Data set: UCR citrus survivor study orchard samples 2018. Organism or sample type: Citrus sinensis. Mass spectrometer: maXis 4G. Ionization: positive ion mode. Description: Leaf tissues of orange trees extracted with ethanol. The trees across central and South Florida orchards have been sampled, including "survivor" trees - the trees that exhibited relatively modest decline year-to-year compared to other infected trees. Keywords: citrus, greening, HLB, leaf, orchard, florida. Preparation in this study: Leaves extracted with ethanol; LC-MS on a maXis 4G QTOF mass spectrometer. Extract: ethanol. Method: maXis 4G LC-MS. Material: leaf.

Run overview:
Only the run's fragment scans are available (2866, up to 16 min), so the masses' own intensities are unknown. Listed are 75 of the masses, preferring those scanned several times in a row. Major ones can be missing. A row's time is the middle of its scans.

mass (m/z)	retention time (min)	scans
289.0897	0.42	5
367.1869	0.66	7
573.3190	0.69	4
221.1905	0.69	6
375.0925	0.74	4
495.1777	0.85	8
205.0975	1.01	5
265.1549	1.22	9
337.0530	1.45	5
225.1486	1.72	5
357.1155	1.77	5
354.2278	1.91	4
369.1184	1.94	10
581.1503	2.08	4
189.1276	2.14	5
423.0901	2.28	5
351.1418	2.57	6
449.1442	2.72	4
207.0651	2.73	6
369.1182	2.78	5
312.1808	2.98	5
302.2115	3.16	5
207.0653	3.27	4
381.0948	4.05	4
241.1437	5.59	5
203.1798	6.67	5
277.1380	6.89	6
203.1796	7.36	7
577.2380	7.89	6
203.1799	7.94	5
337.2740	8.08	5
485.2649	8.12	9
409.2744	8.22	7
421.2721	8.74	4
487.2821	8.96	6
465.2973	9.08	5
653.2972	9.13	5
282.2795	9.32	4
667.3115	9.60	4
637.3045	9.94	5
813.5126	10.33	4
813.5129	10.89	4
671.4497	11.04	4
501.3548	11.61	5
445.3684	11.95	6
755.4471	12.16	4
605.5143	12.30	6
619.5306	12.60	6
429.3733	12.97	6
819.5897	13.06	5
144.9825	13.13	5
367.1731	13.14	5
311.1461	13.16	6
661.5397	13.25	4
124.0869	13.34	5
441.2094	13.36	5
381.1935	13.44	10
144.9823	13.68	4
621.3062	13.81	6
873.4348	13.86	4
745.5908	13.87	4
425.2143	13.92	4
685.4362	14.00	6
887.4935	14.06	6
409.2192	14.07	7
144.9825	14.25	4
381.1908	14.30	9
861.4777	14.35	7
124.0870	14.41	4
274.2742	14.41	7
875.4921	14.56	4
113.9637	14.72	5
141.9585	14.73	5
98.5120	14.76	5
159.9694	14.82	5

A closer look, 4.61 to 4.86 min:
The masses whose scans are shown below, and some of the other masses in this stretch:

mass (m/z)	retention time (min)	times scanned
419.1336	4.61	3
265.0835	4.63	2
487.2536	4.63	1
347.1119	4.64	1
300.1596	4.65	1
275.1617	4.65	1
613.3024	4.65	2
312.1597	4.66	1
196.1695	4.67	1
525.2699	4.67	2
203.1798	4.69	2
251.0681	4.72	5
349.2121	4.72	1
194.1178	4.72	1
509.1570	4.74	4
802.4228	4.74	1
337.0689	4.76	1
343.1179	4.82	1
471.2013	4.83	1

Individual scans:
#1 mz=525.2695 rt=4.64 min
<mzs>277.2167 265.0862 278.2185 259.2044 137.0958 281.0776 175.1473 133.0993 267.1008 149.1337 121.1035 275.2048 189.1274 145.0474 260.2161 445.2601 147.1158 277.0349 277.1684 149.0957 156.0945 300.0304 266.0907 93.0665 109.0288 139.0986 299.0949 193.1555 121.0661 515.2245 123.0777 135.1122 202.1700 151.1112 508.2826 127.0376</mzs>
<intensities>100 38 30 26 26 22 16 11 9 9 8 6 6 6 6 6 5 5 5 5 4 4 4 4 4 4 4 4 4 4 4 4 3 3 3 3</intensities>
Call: Best ion formula, uncertain: C27H41O10+. (p = 0.61).
Peaks: 109.0288 = C6H5O2+; 137.0958 = C9H13O+; 147.1158 = C11H15+; 149.0957 = C10H13O+; 175.1473 = C13H19+; 189.1274 = C13H17O+; 259.2044 = C18H27O+; 265.0862 = C17H13O3+; 267.1008 = C17H15O3+; 277.0349 = C13H9O7+; 277.2167 = C18H29O2+; 445.2601 = C26H37O6+

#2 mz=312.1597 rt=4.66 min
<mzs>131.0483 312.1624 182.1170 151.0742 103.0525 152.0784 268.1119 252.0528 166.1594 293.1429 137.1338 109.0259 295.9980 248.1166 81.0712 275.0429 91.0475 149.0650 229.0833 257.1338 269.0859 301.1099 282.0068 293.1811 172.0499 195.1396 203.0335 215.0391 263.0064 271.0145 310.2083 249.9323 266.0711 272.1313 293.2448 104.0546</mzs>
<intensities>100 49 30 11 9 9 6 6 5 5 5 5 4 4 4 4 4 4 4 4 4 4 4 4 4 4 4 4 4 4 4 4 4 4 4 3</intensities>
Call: Likely formula C19H21NO3 ([M+H]+, ion C19H22NO3+). (p = 0.93). Class: Cinnamic acids and derivatives.
Peaks: 131.0483 = C9H7O+; 151.0742 = C9H11O2+; 182.1170 = C10H16NO2+; 312.1624 = C19H22NO3+ (precursor)

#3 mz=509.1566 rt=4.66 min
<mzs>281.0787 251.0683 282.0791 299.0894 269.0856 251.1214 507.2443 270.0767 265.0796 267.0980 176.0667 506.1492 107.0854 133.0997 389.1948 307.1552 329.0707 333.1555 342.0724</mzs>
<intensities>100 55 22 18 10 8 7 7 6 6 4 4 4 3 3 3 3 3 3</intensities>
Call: Likely formula C29H26O7 ([M+Na]+, ion C29H26NaO7+). A better scan would help confirm this. (p = 0.86).
Peaks: 251.0683 = C14H12NaO3+; 267.0980 = C15H16NaO3+; 281.0787 = C15H14NaO4+; 299.0894 = C15H16NaO5+

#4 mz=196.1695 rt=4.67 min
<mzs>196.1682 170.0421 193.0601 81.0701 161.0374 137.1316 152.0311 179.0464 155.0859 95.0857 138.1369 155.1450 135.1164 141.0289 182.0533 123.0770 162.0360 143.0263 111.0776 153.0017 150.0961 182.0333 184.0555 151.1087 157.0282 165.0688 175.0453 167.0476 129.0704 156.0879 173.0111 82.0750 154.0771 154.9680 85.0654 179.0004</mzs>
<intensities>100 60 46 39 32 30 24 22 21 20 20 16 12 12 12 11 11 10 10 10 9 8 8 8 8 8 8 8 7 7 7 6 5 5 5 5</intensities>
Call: Best ion formula, uncertain: C12H22NO+. Some main peaks are unassigned, so the spectrum may be mixed.

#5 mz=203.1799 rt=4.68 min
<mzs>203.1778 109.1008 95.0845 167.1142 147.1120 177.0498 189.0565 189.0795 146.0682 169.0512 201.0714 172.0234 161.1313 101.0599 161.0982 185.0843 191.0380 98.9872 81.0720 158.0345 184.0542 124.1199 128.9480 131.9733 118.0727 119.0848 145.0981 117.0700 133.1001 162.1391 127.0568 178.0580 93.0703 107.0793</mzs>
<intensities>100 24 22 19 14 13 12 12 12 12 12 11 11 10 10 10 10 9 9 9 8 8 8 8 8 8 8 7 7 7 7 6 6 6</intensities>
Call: Best ion formula, uncertain: C15H23+.

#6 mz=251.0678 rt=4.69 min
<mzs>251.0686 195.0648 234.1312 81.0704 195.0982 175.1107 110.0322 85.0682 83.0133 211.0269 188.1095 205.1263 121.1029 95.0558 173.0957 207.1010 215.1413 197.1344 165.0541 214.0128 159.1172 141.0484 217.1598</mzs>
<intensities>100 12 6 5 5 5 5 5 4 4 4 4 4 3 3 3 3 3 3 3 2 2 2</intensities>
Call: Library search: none. No confident formula. Small ions: 83.0133 C4H3O2+, 81.0704 C6H9+.

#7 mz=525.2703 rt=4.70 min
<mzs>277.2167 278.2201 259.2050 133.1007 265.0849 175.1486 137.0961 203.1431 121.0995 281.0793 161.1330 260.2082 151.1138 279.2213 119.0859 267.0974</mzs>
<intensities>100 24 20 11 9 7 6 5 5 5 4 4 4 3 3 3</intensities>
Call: Best ion formula, uncertain: C27H41O10+. A better scan would help confirm this. (p = 0.72).
Peaks: 133.1007 = C10H13+; 137.0961 = C9H13O+; 175.1486 = C13H19+; 203.1431 = C14H19O+; 259.2050 = C18H27O+; 265.0849 = C17H13O3+; 277.2167 = C18H29O2+; 281.0793 = C17H13O4+

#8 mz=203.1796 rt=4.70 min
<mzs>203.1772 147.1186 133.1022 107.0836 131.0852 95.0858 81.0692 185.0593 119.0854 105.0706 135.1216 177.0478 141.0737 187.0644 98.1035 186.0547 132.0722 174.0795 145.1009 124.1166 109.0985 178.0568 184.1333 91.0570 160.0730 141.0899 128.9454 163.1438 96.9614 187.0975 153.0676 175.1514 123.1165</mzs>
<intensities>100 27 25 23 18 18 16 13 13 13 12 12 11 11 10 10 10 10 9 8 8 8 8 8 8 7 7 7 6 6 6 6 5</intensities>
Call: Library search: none. No confident formula. Small ions: 145.1009 C11H13+, 131.0852 C10H11+, 123.1165 C9H15+, 119.0854 C9H11+, 95.0858 C7H11+, 81.0692 C6H9+.

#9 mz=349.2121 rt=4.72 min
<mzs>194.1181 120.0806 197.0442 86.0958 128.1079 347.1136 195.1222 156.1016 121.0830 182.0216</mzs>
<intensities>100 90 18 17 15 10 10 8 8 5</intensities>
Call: Likely formula C19H28N2O4 ([M+H]+, ion C19H29N2O4+). (p = 1.00). Class: Carboxylic acids and derivatives.
Peaks: 86.0958 = C5H12N+; 120.0806 = C8H10N+; 156.1016 = C8H14NO2+; 194.1181 = C11H16NO2+
Chance of each structure for C19H28N2O4 [M+H]+: CCOC(=O)C(Cc1ccccc1)NC(=O)C(CC(C)C)NC(C)=O (in silico): 21%; CCOC(=O)C(Cc1ccccc1)NC(=O)C(NC(C)=O)C(C)CC: 8%; other: 71%

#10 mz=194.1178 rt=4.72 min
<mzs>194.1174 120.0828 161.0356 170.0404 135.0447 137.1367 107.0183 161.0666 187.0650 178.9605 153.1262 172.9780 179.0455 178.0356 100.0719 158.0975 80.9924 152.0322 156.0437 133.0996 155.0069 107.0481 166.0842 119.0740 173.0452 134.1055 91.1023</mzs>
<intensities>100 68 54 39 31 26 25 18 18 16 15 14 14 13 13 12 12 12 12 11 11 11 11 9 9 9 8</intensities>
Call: Best ion formula, uncertain: C11H16NO2+. Some main peaks are unassigned, so the spectrum may be mixed.

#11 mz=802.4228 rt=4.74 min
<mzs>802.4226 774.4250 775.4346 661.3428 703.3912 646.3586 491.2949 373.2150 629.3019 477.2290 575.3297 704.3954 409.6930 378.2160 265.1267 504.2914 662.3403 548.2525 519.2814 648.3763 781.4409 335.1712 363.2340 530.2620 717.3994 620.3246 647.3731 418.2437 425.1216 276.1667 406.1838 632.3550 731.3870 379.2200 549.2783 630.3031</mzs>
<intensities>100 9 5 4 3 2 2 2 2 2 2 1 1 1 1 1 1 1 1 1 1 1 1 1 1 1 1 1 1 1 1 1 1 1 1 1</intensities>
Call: Likely formula C39H57N9O8 ([M+Na]+, ion C39H57N9NaO8+). Another ion of the same compound would help confirm this. (p = 0.78).
Peaks: 774.4250 = C38H57N9NaO7+; 802.4226 = C39H57N9NaO8+ (precursor)

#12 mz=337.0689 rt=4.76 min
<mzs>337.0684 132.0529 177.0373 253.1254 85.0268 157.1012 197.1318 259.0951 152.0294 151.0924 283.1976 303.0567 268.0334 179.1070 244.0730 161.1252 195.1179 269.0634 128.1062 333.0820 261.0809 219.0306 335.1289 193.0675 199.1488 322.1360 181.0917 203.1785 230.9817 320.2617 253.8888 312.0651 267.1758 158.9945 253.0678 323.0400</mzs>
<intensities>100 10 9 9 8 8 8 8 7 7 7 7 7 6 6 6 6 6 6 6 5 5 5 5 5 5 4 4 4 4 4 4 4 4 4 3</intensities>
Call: Best ion formula, uncertain: C17H14NaO6+. A better scan would help confirm this.

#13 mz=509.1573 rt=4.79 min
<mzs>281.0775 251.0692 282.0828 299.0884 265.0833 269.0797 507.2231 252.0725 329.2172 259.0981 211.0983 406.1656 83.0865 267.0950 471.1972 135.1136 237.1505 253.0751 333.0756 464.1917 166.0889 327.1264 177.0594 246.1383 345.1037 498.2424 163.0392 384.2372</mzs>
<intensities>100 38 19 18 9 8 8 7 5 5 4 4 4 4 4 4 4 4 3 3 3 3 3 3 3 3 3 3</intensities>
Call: Likely formula C29H26O7 ([M+Na]+, ion C29H26NaO7+). A better scan would help confirm this. (p = 0.86).
Peaks: 251.0692 = C16H11O3+; 265.0833 = C15H14NaO3+; 269.0797 = C16H13O4+; 281.0775 = C15H14NaO4+; 299.0884 = C15H16NaO5+

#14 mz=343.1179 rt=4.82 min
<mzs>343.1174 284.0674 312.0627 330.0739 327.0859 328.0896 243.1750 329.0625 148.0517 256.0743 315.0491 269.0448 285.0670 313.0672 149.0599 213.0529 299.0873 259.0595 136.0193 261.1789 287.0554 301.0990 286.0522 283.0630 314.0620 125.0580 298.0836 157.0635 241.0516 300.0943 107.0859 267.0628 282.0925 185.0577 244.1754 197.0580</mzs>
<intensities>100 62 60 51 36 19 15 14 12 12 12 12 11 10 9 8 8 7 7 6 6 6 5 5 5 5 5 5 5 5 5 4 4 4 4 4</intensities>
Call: Ion formula C19H19O6+; adduct and structure open.

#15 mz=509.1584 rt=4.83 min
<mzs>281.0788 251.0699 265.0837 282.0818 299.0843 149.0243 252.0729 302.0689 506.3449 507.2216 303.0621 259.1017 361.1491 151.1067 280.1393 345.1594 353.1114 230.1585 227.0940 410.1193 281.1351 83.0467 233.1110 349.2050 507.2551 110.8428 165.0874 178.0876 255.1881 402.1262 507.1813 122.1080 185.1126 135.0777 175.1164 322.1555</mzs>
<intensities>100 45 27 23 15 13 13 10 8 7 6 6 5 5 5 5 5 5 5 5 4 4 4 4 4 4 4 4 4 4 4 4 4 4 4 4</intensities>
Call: Likely formula C29H26O7 ([M+Na]+, ion C29H26NaO7+). A better scan would help confirm this. (p = 0.84).
Peaks: 83.0467 = C3H8NaO+; 251.0699 = C16H11O3+; 265.0837 = C15H14NaO3+; 281.0788 = C15H14NaO4+; 303.0621 = C17H12NaO4+

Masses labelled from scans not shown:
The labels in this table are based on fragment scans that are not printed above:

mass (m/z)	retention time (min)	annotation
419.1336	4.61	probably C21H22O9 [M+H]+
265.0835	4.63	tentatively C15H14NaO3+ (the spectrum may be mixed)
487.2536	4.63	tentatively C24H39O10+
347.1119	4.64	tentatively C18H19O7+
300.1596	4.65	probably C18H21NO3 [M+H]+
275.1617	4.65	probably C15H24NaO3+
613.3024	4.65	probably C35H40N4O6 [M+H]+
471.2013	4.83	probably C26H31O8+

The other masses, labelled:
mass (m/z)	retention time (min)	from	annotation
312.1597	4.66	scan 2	probably C19H21NO3 [M+H]+
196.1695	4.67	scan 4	tentatively C12H22NO+ (the spectrum may be mixed)
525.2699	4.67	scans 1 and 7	tentatively C27H41O10+
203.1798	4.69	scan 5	tentatively C15H23+
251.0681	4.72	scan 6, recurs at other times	unknown (perhaps background, or a peak's tail)
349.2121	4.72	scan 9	probably C19H28N2O4 [M+H]+
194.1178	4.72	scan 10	tentatively C11H16NO2+ (the spectrum may be mixed)
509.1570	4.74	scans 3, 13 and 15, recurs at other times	probably C29H26O7 [M+Na]+ (perhaps background, or a peak's tail)
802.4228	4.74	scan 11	probably C39H57N9O8 [M+Na]+
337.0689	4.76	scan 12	tentatively C17H14NaO6+
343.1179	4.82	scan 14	probably C19H19O6+